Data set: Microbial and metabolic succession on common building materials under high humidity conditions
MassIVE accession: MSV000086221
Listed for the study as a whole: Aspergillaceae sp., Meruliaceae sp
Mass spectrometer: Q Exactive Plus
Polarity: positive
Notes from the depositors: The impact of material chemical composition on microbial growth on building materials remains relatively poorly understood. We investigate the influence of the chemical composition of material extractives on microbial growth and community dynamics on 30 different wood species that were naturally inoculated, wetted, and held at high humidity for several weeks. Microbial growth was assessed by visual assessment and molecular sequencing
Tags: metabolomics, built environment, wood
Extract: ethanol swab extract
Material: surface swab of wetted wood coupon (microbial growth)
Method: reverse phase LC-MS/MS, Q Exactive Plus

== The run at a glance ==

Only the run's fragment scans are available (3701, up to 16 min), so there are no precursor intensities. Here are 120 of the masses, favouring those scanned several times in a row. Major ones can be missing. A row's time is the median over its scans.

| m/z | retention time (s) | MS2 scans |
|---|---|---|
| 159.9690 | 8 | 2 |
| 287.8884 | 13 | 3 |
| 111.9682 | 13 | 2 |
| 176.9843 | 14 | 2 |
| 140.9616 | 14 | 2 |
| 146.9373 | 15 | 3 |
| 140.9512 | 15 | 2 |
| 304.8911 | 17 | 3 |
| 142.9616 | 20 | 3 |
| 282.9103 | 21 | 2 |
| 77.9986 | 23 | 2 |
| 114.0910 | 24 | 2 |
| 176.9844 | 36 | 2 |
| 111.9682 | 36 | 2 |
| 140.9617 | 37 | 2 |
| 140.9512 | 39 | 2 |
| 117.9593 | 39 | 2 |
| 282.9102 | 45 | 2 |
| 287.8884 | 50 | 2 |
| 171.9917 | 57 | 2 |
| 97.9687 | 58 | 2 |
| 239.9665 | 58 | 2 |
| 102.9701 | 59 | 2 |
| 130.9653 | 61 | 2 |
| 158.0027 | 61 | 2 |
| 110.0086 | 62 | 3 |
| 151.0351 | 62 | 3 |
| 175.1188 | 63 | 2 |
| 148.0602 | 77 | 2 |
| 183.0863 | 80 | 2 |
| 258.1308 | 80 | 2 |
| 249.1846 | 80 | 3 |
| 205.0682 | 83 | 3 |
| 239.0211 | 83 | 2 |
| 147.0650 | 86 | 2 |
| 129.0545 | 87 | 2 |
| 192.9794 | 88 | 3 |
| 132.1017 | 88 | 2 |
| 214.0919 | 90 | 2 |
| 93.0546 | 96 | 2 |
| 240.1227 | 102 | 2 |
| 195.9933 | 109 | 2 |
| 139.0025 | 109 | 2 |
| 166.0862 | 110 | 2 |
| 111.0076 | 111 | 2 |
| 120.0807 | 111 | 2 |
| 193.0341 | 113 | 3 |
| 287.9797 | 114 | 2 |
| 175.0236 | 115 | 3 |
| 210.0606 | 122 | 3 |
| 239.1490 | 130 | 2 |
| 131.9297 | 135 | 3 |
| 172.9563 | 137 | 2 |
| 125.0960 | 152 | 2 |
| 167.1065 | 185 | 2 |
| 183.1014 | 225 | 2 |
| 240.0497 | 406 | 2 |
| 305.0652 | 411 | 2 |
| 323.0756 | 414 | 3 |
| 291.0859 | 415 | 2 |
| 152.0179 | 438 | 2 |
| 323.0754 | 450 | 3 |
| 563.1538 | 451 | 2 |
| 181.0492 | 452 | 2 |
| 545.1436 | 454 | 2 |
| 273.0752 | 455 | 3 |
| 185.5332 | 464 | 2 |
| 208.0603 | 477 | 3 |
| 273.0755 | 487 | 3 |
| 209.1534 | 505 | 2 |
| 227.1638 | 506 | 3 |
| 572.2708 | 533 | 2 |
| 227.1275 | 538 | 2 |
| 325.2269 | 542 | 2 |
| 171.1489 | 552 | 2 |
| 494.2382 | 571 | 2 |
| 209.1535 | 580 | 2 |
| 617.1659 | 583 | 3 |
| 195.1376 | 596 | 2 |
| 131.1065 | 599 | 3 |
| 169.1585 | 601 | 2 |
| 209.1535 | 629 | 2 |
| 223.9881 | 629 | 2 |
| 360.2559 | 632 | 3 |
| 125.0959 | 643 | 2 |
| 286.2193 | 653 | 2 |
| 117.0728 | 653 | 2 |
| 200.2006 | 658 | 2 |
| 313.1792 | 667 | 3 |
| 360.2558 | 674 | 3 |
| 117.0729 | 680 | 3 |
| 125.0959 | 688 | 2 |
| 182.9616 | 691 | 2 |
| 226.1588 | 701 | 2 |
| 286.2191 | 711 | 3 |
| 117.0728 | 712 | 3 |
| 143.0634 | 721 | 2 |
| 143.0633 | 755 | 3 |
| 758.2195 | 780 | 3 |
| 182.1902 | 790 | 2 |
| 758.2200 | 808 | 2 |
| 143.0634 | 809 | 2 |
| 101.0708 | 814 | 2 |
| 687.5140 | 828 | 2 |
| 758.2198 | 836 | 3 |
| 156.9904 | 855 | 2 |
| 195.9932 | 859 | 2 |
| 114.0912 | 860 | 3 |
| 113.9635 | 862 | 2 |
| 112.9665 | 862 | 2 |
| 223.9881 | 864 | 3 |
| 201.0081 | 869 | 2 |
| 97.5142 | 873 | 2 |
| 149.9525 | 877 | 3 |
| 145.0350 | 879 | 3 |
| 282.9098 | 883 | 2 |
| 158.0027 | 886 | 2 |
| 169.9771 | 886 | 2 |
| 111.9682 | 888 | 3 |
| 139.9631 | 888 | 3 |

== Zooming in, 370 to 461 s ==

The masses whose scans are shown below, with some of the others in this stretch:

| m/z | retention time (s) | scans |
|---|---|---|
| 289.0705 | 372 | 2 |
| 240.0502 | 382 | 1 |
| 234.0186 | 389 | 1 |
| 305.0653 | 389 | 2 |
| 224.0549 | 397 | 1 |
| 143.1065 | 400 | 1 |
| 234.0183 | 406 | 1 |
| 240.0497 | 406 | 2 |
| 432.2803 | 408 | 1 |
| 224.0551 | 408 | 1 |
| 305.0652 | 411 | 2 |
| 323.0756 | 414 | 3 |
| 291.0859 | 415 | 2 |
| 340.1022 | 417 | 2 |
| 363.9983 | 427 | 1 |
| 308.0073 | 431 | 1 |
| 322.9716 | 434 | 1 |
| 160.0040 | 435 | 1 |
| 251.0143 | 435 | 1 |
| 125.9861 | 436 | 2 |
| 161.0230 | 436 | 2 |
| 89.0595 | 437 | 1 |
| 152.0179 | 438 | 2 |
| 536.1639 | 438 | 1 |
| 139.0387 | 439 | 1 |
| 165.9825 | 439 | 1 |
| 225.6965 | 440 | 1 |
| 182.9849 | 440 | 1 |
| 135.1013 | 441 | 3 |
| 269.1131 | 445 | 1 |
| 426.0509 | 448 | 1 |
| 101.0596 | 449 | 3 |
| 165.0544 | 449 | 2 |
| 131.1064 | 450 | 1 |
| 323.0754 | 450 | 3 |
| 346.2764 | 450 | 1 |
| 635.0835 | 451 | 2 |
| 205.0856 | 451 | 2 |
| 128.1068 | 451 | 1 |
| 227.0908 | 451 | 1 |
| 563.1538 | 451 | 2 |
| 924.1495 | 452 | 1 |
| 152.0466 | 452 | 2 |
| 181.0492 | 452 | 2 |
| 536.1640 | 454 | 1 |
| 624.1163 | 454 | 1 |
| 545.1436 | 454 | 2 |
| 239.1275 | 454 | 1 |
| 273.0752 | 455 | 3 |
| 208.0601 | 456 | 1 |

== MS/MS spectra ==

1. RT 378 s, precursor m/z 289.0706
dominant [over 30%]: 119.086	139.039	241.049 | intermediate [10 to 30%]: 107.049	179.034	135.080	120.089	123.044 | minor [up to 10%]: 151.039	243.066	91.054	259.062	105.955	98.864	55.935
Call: C15H13O6+; most likely C15H12O6 as [M+H]+. No structure assigned.

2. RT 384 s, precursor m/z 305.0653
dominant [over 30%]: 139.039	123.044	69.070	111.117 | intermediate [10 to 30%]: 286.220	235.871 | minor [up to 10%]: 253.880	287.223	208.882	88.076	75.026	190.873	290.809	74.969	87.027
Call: Composition C15H13O7+; not identified further. This ion alone may not settle the call.
Assigned peaks: 123.044: C7H7O2+; 139.039: C7H7O3+

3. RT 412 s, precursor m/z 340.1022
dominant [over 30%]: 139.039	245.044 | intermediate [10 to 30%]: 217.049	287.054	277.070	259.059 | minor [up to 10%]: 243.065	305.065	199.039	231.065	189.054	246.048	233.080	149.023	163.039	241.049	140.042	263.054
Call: C15H18NO8+; most likely C15H14O8 as [M+NH4]+. No structure assigned. Class: Benzopyrans.
Candidates for C15H14O8 [M+NH4]+, with the chance of each: O=C(O)CC1OC(=O)C=C1C1Oc2cc(O)cc(O)c2CC1O: 0.29; O=C(O)CC12OC(=O)CC1OC1Cc3c(O)cc(O)cc3OC12: 0.05; O=C1C=C(C2Oc3cc(O)cc(O)c3CC2O)CC(C(=O)O)O1: 0.04; something else: 0.62
Assigned peaks: 139.039: C7H7O3+; 199.039: C12H7O3+; 217.049: C12H9O4+; 243.065: C14H11O4+; 245.044: C13H9O5+; 259.059: C14H11O5+; 277.070: C14H13O6+; 287.054: C15H11O6+; 305.065: C15H13O7+

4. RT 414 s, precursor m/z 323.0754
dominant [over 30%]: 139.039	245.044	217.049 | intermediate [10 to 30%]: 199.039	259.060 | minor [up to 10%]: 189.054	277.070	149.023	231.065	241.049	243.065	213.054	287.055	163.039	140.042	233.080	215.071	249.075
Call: C15H15O8+; most likely C15H14O8 as [M+H]+. No structure assigned. Class: Benzopyrans.
Candidates for C15H14O8 [M+H]+, with the chance of each: O=C(O)CC1OC(=O)C=C1C1Oc2cc(O)cc(O)c2CC1O: 0.20; O=C(O)CC12OC(=O)CC1OC1Cc3c(O)cc(O)cc3OC12: 0.10; O=C1C=C(C2Oc3cc(O)cc(O)c3CC2O)CC(C(=O)O)O1: 0.04; something else: 0.66
Assigned peaks: 139.039: C7H7O3+; 149.023: C8H5O3+; 189.054: C11H9O3+; 199.039: C12H7O3+; 213.054: C13H9O3+; 217.049: C12H9O4+; 231.065: C13H11O4+; 241.049: C14H9O4+; 243.065: C14H11O4+; 245.044: C13H9O5+; 259.060: C14H11O5+; 277.070: C14H13O6+; 287.055: C15H11O6+

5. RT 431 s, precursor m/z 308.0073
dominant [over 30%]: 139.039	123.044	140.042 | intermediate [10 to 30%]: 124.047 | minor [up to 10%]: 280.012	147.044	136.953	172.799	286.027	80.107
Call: Small ions: 139.039 C7H7O3+, 123.044 C7H7O2+.

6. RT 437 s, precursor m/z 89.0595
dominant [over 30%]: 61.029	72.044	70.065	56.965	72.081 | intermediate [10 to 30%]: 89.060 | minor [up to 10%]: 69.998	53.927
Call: Precursor loses C2H4 to 61.029. Small ions: 61.029 C2H5O2+.

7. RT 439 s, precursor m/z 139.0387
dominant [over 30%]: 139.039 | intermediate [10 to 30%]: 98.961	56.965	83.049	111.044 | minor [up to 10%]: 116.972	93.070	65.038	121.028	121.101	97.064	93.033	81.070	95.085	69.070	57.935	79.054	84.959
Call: Composition C7H7O3+; not identified further.

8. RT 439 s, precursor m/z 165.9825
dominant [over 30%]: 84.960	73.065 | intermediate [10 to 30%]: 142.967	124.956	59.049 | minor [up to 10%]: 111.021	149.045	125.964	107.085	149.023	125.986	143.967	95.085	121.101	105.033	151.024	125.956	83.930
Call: Likely inorganic or metal-containing ion.

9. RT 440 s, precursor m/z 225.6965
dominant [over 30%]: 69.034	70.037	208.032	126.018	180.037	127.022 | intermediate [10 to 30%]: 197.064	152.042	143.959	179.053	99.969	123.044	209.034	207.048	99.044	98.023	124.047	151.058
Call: Unassigned.

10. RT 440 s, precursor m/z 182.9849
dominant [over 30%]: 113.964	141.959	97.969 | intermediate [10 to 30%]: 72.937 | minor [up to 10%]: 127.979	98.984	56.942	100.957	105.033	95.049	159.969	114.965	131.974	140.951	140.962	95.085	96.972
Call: Likely inorganic or metal-containing ion.

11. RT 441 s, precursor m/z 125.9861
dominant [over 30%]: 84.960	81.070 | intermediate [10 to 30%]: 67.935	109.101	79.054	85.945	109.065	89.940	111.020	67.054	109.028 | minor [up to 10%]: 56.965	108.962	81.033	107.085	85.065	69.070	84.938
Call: Unknown.

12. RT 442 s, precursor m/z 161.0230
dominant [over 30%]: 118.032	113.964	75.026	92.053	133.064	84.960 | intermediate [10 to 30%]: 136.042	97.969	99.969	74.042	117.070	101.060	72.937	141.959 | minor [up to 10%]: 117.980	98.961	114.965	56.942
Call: No confident match or formula.

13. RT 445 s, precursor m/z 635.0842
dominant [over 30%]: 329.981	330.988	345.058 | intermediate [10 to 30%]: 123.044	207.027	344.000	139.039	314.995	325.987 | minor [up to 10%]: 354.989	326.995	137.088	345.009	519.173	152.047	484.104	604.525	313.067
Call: Small ions: 139.039 C7H7O3+, 123.044 C7H7O2+.

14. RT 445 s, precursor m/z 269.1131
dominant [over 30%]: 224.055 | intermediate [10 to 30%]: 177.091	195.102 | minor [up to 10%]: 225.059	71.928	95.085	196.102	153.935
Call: Ion formula probably C12H17N2O5+.
Assigned peaks: 95.085: C7H11+; 177.091: C11H13O2+; 195.102: C11H15O3+; 224.055: C10H10NO5+

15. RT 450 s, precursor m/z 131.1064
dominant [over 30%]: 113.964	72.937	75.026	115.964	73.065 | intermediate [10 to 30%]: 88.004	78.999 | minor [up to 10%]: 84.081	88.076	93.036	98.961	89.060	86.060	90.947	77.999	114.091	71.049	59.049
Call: C7H15O2+; most likely C7H14O2 as [M+H]+. No structure assigned. Much of the strong signal is not assigned to this ion.

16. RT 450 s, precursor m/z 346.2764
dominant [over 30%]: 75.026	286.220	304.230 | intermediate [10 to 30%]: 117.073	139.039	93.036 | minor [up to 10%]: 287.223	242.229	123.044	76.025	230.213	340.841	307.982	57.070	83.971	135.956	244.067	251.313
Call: Precursor loses C3H6 to 304.230. Small ions: 139.039 C7H7O3+.

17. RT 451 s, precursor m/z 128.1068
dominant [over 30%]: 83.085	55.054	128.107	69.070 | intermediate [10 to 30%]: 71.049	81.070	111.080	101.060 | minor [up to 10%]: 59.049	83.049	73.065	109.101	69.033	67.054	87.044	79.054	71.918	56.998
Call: Composition C7H14NO+; not identified further.
Assigned peaks: 55.054: C4H7+; 59.049: C3H7O+; 67.054: C5H7+; 69.033: C4H5O+; 69.070: C5H9+; 71.049: C4H7O+; 73.065: C4H9O+; 79.054: C6H7+; 81.070: C6H9+; 83.049: C5H7O+; 83.085: C6H11+; 111.080: C7H11O+; 128.107: C7H14NO+ (precursor)

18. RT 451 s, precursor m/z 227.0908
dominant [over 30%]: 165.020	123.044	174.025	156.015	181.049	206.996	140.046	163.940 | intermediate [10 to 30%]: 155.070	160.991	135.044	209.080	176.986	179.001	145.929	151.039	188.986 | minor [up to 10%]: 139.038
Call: C11H15O5+; most likely C11H14O5 as [M+H]+. No structure assigned. Much of the strong signal is not assigned to this ion.

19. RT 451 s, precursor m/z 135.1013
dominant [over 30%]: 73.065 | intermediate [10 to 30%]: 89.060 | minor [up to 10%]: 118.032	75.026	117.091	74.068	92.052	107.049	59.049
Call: Likely 2-(2-Ethoxyethoxy)ethanol, CCOCCOCCO (C6H14O3, [M+H]+). Class: Organooxygen compounds.
Candidates for C6H14O3 [M+H]+, with the chance of each: 2-(2-Ethoxyethoxy)ethanol, CCOCCOCCO: 0.80; something else: 0.20
Assigned peaks: 73.065: C4H9O+; 89.060: C4H9O2+

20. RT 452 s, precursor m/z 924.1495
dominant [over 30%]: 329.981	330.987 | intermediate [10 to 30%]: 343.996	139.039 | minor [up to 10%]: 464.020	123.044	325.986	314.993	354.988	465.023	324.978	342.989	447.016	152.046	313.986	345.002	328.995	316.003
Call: Small ions: 139.039 C7H7O3+, 123.044 C7H7O2+.

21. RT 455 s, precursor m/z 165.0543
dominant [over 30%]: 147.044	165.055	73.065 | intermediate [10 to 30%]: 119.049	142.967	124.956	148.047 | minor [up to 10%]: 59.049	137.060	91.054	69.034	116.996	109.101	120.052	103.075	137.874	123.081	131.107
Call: Composition C9H9O3+; not identified further.
Assigned peaks: 119.049: C8H7O+; 147.044: C9H7O2+; 165.055: C9H9O3+ (precursor)

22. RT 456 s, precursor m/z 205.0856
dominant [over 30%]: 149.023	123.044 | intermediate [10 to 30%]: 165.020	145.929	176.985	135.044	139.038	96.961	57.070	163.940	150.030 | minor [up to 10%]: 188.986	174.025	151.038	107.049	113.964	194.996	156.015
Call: Ion formula probably C12H13O3+.
Assigned peaks: 57.070: C4H9+; 107.049: C7H7O+; 123.044: C7H7O2+; 135.044: C8H7O2+; 139.038: C7H7O3+; 149.023: C8H5O3+; 150.030: C8H6O3+•; 151.038: C8H7O3+

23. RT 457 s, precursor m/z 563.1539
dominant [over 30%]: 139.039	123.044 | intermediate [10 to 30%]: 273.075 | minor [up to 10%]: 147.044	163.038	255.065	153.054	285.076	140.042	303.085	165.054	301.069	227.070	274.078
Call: Composition C30H27O11+; not identified further. Class: Flavonoids.
Assigned peaks: 123.044: C7H7O2+; 139.039: C7H7O3+; 147.044: C9H7O2+; 153.054: C8H9O3+; 163.038: C9H7O3+; 255.065: C15H11O4+; 273.075: C15H13O5+

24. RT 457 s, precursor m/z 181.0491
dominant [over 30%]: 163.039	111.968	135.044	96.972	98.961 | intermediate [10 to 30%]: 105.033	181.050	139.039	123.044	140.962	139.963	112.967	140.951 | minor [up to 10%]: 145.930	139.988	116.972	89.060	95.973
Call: C9H9O4+; most likely C9H8O4 as [M+H]+. No structure assigned.
Assigned peaks: 105.033: C7H5O+; 123.044: C7H7O2+; 135.044: C8H7O2+; 139.039: C7H7O3+; 163.039: C9H7O3+; 181.050: C9H9O4+ (precursor)

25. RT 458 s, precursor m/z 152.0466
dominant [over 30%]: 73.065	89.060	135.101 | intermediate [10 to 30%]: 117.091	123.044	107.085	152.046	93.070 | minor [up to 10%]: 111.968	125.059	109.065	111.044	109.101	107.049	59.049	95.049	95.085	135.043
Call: Small ions: 123.044 C7H7O2+, 89.060 C4H9O2+, 73.065 C4H9O+.

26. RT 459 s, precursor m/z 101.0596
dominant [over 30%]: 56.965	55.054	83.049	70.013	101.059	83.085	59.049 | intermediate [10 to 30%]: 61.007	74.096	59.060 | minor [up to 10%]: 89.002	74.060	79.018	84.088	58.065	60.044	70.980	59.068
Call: Composition C5H9O2+; not identified further. May be an in-source fragment.

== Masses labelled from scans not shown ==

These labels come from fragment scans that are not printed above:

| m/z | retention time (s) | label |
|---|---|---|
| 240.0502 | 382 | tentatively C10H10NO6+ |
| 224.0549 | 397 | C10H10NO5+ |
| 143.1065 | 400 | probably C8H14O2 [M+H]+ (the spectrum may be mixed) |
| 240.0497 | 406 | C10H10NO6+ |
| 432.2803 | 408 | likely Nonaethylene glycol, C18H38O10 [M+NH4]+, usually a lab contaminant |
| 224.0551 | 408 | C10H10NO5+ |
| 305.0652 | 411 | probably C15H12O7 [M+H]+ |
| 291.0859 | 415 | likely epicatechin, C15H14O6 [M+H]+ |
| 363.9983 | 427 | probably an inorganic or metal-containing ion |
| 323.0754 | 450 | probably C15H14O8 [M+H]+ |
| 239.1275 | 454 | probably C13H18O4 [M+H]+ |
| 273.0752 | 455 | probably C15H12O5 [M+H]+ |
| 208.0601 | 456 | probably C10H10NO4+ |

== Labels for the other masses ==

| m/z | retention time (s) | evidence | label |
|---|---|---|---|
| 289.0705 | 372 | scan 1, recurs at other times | probably C15H12O6 [M+H]+ (perhaps background, or a peak's tail) |
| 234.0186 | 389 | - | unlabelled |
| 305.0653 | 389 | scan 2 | probably C15H13O7+ |
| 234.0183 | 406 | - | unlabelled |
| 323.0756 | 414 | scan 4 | probably C15H14O8 [M+H]+ |
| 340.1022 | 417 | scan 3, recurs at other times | probably C15H14O8 [M+NH4]+ (perhaps background, or a peak's tail) |
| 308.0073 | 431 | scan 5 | unlabelled |
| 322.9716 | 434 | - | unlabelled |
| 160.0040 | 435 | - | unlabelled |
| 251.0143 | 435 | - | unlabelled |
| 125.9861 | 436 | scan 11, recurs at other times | unlabelled (perhaps background, or a peak's tail) |
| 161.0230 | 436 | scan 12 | unlabelled |
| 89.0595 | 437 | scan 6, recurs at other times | unlabelled (perhaps background, or a peak's tail) |
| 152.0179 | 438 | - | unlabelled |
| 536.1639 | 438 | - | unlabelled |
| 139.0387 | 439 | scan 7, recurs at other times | probably C7H7O3+ (perhaps background, or a peak's tail) |
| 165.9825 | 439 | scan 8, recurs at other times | probably an inorganic or metal-containing ion (perhaps background, or a peak's tail) |
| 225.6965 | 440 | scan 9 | unlabelled |
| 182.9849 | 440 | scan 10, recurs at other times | probably an inorganic or metal-containing ion (perhaps background, or a peak's tail) |
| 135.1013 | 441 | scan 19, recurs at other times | likely 2-(2-Ethoxyethoxy)ethanol, C6H14O3 [M+H]+, usually a lab contaminant (perhaps background, or a peak's tail) |
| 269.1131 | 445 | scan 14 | tentatively C12H17N2O5+ |
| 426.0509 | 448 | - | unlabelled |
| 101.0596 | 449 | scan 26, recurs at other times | probably C5H9O2+ (perhaps background, or a peak's tail) |
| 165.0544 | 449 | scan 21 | C9H9O3+ |
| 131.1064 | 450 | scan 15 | probably C7H14O2 [M+H]+ (the spectrum may be mixed) |
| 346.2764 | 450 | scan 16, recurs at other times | unlabelled (perhaps background, or a peak's tail) |
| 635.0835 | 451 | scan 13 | unlabelled |
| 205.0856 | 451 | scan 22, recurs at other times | tentatively C12H13O3+ (perhaps background, or a peak's tail) |
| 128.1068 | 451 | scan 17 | C7H14NO+ |
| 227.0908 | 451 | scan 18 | probably C11H14O5 [M+H]+ (the spectrum may be mixed) |
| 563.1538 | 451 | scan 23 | C30H27O11+ |
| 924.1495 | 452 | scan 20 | unlabelled |
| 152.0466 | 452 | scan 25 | unlabelled |
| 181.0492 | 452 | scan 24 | probably C9H8O4 [M+H]+ |
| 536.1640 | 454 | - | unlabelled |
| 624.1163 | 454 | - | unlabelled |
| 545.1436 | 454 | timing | probably [2M+H]+ of the molecule that gives 273.0752 (C15H12O5) |

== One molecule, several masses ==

- At 455 s, 2 masses probably come from one molecule, C15H12O5: 273.0752 [M+H]+ and 545.1436 [2M+H]+.